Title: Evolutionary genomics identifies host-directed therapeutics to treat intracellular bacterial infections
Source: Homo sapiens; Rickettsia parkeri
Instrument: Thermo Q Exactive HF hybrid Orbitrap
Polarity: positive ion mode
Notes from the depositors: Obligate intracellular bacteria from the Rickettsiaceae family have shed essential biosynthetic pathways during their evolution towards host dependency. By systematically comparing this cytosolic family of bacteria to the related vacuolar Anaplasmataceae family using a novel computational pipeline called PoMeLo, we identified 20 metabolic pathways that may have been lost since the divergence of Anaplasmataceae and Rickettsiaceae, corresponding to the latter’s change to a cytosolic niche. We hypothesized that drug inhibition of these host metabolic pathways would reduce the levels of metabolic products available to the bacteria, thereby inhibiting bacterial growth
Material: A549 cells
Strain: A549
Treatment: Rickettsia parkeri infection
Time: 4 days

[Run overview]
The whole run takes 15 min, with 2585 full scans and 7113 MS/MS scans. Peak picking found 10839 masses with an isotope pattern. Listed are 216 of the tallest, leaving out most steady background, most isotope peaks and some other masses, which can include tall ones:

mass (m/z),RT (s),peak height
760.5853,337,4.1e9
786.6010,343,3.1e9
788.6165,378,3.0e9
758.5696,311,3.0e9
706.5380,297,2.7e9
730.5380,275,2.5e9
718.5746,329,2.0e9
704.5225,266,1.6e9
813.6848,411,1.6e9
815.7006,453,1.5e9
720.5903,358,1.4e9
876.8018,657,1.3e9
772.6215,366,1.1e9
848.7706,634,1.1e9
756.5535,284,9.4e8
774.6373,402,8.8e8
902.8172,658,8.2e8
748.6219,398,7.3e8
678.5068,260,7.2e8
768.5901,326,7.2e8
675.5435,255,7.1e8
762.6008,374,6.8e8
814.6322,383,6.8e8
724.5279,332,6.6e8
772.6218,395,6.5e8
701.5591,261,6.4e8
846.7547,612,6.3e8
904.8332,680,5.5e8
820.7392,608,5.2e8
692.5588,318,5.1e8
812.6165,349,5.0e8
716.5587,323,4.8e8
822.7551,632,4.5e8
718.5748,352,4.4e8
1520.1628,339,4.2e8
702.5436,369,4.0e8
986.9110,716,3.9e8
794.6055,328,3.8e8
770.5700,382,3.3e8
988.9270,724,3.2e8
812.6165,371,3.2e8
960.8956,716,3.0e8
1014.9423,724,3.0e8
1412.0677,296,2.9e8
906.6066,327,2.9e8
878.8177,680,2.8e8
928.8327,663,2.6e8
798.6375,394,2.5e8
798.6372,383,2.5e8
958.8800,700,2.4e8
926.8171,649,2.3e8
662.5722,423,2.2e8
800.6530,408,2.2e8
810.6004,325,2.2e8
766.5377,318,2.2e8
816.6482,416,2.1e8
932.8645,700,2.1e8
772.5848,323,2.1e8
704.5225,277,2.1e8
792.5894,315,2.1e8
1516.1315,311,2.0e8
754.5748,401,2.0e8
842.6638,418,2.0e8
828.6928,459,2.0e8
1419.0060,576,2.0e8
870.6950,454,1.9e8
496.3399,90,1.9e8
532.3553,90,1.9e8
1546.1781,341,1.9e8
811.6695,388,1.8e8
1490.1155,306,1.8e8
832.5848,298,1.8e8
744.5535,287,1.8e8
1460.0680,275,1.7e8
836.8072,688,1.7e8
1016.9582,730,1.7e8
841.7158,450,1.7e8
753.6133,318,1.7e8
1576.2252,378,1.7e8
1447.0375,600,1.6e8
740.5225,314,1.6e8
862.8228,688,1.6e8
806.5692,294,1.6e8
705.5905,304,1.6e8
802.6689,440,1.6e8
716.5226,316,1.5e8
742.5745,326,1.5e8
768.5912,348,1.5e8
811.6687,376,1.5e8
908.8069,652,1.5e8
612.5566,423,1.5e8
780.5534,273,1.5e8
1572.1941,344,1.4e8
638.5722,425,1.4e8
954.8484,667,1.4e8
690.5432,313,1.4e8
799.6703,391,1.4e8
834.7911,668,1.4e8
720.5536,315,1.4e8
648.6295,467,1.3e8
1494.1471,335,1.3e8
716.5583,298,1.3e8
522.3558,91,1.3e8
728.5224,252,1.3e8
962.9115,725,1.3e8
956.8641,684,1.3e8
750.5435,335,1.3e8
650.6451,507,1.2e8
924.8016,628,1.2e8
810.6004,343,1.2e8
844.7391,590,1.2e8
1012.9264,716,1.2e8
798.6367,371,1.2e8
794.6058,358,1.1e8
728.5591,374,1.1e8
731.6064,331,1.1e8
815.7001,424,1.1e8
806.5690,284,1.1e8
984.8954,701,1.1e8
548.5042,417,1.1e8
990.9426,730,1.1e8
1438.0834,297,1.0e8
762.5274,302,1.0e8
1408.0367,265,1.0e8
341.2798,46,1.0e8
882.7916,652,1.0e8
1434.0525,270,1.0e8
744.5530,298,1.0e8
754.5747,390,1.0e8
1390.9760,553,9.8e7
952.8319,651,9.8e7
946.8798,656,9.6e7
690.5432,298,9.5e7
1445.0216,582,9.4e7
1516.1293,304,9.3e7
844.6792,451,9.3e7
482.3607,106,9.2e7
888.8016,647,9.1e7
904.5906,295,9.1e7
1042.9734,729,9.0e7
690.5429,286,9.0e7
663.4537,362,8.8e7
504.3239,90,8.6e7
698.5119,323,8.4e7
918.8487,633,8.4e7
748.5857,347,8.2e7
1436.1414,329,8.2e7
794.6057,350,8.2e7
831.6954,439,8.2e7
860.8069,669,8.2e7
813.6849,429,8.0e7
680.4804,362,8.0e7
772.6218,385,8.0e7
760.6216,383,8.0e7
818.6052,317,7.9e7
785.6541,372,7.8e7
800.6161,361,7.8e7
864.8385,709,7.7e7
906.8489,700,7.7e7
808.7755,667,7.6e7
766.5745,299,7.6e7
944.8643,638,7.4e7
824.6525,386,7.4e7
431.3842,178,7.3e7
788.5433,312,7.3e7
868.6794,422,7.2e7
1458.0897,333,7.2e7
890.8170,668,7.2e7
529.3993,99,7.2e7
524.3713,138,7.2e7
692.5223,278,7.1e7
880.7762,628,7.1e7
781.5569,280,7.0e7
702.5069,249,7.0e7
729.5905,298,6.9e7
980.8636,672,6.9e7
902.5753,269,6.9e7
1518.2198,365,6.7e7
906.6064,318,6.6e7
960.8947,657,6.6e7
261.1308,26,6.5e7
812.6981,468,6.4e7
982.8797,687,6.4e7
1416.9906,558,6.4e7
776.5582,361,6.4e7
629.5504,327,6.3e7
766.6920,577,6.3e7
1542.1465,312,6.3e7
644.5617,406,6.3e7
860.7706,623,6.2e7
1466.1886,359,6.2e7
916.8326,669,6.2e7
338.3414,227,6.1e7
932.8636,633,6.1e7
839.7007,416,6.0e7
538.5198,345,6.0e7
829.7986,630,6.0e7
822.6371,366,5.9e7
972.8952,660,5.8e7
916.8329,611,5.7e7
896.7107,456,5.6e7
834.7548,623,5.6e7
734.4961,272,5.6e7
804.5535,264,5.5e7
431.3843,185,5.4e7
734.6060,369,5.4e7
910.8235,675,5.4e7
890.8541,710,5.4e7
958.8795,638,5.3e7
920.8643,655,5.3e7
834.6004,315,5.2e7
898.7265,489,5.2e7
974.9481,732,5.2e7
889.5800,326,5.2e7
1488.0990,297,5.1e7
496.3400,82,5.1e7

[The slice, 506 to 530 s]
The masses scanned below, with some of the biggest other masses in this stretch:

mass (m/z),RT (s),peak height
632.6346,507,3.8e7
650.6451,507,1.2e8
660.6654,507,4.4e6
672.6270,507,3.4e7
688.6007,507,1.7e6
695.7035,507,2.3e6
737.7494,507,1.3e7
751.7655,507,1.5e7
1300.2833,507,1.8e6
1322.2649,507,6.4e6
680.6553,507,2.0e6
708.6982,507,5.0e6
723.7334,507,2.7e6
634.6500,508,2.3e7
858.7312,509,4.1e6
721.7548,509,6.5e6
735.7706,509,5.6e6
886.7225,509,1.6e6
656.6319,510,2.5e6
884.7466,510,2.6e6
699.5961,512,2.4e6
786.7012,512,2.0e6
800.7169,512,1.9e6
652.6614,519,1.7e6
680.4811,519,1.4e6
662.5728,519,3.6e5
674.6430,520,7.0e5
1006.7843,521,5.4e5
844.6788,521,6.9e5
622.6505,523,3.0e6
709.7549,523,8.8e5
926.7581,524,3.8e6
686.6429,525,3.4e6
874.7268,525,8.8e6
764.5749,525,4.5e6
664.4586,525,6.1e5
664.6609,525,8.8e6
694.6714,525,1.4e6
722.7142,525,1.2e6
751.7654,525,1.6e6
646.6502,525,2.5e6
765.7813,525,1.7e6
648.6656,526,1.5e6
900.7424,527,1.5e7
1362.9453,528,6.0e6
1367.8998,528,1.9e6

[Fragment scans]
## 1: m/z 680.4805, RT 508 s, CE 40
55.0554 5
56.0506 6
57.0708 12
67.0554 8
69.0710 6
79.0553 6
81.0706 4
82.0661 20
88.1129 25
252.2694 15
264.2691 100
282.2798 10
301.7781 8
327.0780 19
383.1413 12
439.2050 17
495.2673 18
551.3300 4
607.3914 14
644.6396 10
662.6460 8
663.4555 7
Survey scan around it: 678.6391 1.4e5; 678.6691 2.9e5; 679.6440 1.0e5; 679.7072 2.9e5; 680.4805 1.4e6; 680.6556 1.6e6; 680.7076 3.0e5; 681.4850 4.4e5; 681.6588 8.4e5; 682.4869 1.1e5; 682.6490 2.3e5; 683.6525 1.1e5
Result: Composition C42H67NO4P+; not identified further. This ion alone may not settle the call. The spectrum may be mixed.

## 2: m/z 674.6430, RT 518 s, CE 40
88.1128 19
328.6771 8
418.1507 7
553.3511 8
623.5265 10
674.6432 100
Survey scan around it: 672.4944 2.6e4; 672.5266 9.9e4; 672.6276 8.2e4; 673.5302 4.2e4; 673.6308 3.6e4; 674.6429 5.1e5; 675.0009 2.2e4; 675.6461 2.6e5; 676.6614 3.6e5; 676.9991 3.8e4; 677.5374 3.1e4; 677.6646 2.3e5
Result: Composition C42H85NNaO3+; not identified further. This ion alone may not settle the call.

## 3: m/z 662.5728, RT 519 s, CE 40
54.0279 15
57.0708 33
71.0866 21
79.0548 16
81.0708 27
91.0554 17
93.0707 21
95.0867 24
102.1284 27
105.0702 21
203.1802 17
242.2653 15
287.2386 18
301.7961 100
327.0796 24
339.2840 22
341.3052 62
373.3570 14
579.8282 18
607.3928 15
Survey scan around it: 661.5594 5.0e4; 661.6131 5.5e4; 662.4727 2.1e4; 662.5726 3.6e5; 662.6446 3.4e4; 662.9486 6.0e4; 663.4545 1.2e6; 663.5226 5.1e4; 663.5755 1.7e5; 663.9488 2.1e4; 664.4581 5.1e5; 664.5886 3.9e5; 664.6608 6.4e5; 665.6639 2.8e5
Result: Composition C41H76NO5+; not identified further. A better scan would help confirm this.

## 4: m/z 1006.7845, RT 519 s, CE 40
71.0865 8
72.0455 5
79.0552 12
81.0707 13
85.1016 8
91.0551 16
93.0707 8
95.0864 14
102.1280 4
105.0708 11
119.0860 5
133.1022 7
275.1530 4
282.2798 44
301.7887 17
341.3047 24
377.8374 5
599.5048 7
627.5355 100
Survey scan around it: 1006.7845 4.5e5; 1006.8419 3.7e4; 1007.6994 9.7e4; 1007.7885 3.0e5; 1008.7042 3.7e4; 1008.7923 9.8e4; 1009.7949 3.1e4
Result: Fragments with one fitting formula: 133.1022 C10H13+, 105.0708 C8H9+, 95.0864 C7H11+, 93.0707 C7H9+, 91.0551 C7H7+, 85.1016 C6H13+, 81.0707 C6H9+, 79.0552 C6H7+, 71.0865 C5H11+.

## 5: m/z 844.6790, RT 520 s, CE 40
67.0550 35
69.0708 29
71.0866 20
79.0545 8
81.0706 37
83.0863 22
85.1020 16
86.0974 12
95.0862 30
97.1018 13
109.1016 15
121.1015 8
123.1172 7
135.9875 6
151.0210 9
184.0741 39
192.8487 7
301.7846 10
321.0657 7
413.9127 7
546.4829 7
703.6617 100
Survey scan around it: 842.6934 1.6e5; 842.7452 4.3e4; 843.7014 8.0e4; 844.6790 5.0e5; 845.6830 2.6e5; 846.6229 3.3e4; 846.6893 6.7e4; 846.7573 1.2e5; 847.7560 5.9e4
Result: Composition C48H95NO8P+; not identified further. Likely class: Glycerophospholipids.
Assigned peaks: 67.0550: C5H7+; 69.0708: C5H9+; 71.0866: C5H11+; 79.0545: C6H7+; 81.0706: C6H9+; 83.0863: C6H11+; 85.1020: C6H13+; 86.0974: C5H12N+; 95.0862: C7H11+; 97.1018: C7H13+; 109.1016: C8H13+; 121.1015: C9H13+; 123.1172: C9H15+; 184.0741: C5H15NO4P+

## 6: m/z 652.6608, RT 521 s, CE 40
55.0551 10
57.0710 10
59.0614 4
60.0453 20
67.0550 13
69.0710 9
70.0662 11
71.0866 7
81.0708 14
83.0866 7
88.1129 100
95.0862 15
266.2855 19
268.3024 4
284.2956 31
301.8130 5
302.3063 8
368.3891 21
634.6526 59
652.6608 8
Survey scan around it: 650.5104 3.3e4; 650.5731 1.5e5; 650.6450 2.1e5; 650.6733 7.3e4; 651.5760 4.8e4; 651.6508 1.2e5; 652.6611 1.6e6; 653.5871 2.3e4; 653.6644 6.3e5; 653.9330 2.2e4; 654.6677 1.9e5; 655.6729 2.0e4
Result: Likely the lipid Cer 42:0;O2 (C42H85NO3, [M+H]+).
Assigned peaks: 55.0551: C4H7+; 57.0710: C4H9+; 60.0453: C2H6NO+; 67.0550: C5H7+; 69.0710: C5H9+; 70.0662: C4H8N+; 71.0866: C5H11+; 81.0708: C6H9+; 83.0866: C6H11+; 88.1129: C5H14N+; 95.0862: C7H11+; 266.2855: C18H36N+; 268.3024: C18H38N+; 284.2956: C18H38NO+; 302.3063: C18H40NO2+; 634.6526: C42H84NO2+ loss of H2O; 652.6608: C42H86NO3+ precursor

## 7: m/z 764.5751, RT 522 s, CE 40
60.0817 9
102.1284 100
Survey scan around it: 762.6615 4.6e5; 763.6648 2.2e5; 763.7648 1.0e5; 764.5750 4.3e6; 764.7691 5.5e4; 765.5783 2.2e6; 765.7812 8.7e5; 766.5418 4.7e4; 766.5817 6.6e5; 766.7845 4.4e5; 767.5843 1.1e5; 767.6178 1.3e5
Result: Fragments with one fitting formula: 102.1284 C6H16N+, 60.0817 C3H10N+.

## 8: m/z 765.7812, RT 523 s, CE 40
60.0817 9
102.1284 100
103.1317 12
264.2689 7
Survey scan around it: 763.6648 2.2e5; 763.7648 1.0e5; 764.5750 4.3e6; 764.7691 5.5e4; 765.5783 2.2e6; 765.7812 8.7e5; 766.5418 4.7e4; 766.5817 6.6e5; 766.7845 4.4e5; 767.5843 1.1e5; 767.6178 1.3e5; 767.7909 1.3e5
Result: Fragments with one fitting formula: 102.1284 C6H16N+, 60.0817 C3H10N+. The spectrum may be mixed.

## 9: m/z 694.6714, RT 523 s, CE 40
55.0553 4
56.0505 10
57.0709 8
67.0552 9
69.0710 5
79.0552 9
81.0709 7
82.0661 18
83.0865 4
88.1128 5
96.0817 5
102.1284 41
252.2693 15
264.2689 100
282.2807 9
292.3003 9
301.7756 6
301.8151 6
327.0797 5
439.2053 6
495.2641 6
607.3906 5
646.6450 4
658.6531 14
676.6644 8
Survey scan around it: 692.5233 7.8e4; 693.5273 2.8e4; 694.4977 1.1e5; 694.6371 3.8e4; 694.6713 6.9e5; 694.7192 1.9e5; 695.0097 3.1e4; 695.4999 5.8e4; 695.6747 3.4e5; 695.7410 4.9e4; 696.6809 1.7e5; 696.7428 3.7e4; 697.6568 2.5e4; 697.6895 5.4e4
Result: Composition C44H88NO4+; not identified further.

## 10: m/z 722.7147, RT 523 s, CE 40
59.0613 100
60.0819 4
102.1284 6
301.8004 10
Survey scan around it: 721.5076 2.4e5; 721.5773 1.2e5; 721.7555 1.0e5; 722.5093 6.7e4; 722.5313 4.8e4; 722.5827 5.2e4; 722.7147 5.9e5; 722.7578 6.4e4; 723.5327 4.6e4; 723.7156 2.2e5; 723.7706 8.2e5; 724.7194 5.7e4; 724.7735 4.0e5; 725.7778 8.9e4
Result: Fragments with one fitting formula: 102.1284 C6H16N+, 59.0613 C2H7N2+.

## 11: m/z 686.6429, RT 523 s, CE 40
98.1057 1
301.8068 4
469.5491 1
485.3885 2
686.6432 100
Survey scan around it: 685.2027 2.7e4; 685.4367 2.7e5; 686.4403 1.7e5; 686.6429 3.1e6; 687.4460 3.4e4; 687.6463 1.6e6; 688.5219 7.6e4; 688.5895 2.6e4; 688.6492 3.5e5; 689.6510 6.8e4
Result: Composition C43H85NNaO3+; not identified further. This ion alone may not settle the call.

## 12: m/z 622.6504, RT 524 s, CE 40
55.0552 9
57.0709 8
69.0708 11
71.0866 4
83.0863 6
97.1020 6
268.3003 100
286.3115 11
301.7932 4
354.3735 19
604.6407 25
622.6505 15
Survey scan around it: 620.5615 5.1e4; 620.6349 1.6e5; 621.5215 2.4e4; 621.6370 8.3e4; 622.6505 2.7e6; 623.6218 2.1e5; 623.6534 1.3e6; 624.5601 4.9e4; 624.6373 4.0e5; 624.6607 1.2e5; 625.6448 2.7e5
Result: Ion C41H84NO2+, likely [M+H]+ of C41H83NO2; structure open.

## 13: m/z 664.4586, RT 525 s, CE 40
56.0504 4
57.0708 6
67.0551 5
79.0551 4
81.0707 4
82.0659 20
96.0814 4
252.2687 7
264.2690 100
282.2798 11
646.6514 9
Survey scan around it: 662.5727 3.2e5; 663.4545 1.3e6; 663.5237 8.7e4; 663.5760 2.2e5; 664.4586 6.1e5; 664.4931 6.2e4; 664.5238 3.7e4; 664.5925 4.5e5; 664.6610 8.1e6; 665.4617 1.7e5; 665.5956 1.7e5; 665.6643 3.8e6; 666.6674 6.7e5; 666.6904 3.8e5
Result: Best ion formula, uncertain: C42H64O4P+. The selected precursor is its M+1 isotope peak. The spectrum may be mixed.

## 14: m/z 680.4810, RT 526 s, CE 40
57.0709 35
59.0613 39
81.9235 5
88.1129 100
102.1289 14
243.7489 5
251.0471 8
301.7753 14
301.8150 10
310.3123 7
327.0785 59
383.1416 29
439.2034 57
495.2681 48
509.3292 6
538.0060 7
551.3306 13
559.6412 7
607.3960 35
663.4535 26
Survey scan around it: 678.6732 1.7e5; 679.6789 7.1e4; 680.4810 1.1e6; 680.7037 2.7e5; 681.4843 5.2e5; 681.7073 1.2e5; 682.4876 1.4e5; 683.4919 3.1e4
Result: Best ion formula, uncertain: C42H67NO4P+.
Assigned peaks: 57.0709: C4H9+; 310.3123: C20H40NO+; 495.2681: C30H40O4P+; 551.3306: C34H48O4P+; 607.3960: C38H56O4P+ loss of C4H11N

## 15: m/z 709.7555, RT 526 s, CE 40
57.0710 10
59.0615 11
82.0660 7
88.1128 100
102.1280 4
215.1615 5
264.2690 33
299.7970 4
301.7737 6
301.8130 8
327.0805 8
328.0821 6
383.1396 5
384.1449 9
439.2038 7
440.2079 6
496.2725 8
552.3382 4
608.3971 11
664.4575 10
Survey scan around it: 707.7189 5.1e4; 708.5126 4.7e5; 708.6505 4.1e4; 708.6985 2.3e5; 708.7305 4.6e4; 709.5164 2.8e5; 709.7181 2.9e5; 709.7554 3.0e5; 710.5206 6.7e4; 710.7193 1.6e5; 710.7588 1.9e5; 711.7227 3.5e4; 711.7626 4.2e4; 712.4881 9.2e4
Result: Fragments with one fitting formula: 88.1128 C5H14N+, 82.0660 C5H8N+. The spectrum may be mixed.

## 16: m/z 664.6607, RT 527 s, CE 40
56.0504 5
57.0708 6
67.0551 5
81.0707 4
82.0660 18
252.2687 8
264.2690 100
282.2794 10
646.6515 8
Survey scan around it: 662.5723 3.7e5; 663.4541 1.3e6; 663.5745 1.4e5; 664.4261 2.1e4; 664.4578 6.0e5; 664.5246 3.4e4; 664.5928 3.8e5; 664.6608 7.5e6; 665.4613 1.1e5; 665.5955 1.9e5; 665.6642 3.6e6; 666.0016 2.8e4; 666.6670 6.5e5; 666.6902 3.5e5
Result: Lipid: Cer 18:1;O2/25:0 (C43H85NO3, [M+H]+).
Assigned peaks: 56.0504: C3H6N+; 57.0708: C4H9+; 67.0551: C5H7+; 81.0707: C6H9+; 82.0660: C5H8N+; 646.6515: C43H84NO2+ loss of H2O

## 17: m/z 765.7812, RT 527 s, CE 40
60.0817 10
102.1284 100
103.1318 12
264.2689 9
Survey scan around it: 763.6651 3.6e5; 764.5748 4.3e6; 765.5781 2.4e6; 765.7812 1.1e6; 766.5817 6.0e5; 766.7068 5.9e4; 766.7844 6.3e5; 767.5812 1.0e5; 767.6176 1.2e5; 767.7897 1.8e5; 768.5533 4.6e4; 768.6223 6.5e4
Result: Fragments with one fitting formula: 102.1284 C6H16N+, 60.0817 C3H10N+. The spectrum may be mixed.

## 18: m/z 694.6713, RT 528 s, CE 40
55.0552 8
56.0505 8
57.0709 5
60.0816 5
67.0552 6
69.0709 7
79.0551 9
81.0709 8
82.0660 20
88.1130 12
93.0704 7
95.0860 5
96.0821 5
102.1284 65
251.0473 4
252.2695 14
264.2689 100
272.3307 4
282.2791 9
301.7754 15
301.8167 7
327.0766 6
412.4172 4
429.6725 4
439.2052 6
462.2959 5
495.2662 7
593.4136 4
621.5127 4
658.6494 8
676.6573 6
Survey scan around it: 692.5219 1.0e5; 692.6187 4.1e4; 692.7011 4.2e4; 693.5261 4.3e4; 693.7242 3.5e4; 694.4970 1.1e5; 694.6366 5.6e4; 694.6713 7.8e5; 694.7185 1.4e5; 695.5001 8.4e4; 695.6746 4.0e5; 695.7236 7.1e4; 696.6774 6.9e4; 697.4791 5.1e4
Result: Composition C44H88NO4+; not identified further.

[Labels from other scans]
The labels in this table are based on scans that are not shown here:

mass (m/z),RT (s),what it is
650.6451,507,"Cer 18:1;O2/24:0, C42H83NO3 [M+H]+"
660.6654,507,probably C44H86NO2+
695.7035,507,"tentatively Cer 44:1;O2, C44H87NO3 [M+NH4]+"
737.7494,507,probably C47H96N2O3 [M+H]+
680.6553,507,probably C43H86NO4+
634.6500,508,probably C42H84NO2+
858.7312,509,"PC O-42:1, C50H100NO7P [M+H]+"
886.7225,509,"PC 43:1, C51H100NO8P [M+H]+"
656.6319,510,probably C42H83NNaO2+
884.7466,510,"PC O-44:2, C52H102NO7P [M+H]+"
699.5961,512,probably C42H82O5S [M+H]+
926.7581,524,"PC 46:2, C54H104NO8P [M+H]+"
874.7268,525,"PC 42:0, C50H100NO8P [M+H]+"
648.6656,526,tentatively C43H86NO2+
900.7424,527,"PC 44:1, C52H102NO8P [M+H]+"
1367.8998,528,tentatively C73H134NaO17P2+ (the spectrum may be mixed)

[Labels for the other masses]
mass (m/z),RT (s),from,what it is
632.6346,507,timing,probably [M+H-H2O]+ of the molecule that gives 650.6451 (Cer 18:1;O2/24:0)
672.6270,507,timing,probably [M+Na]+ of the molecule that gives 650.6451 (Cer 18:1;O2/24:0)
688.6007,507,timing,probably [M+K]+ of the molecule that gives 650.6451 (Cer 18:1;O2/24:0)
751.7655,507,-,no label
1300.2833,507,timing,probably [2M+H]+ of the molecule that gives 650.6451 (Cer 18:1;O2/24:0)
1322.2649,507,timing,probably [2M+Na]+ of the molecule that gives 650.6451 (Cer 18:1;O2/24:0)
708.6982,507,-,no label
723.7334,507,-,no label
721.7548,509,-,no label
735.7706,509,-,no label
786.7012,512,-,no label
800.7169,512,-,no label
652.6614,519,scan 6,"likely Cer 42:0;O2, C42H85NO3 [M+H]+"
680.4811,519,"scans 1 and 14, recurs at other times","probably C42H67NO4P+ (the spectrum may be mixed) (perhaps background, or a peak's tail)"
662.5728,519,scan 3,probably C41H76NO5+
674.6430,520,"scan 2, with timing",probably [M+Na]+ of the molecule that gives 652.6614 (likely Cer 42:0;O2)
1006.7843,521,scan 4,no label
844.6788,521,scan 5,C48H95NO8P+
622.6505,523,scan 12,probably C41H83NO2 [M+H]+
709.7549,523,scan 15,no label
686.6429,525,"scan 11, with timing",probably [M+Na]+ of the molecule that gives 664.6609 (Cer 18:1;O2/25:0)
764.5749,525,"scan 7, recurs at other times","no label (perhaps background, or a peak's tail)"
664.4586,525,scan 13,perhaps an isotope peak of C42H64O4P+
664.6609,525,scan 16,"Cer 18:1;O2/25:0, C43H85NO3 [M+H]+"
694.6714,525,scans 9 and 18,probably C44H88NO4+
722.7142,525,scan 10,no label
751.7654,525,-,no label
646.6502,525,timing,probably [M+H-H2O]+ of the molecule that gives 664.6609 (Cer 18:1;O2/25:0)
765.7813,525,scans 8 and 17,no label
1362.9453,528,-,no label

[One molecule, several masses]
- At 507 s, 6 masses probably come from one molecule, Cer 18:1;O2/24:0 (C42H83NO3): 650.6451 [M+H]+, 672.6270 [M+Na]+, 688.6007 [M+K]+, 632.6346 [M+H-H2O]+, 1300.2833 [2M+H]+ and 1322.2649 [2M+Na]+.
- At 519 s, 2 masses probably come from one molecule, likely Cer 42:0;O2 (C42H85NO3): 652.6614 [M+H]+ and 674.6430 [M+Na]+.
- At 525 s, 3 masses probably come from one molecule, Cer 18:1;O2/25:0 (C43H85NO3): 664.6609 [M+H]+, 686.6429 [M+Na]+ and 646.6502 [M+H-H2O]+.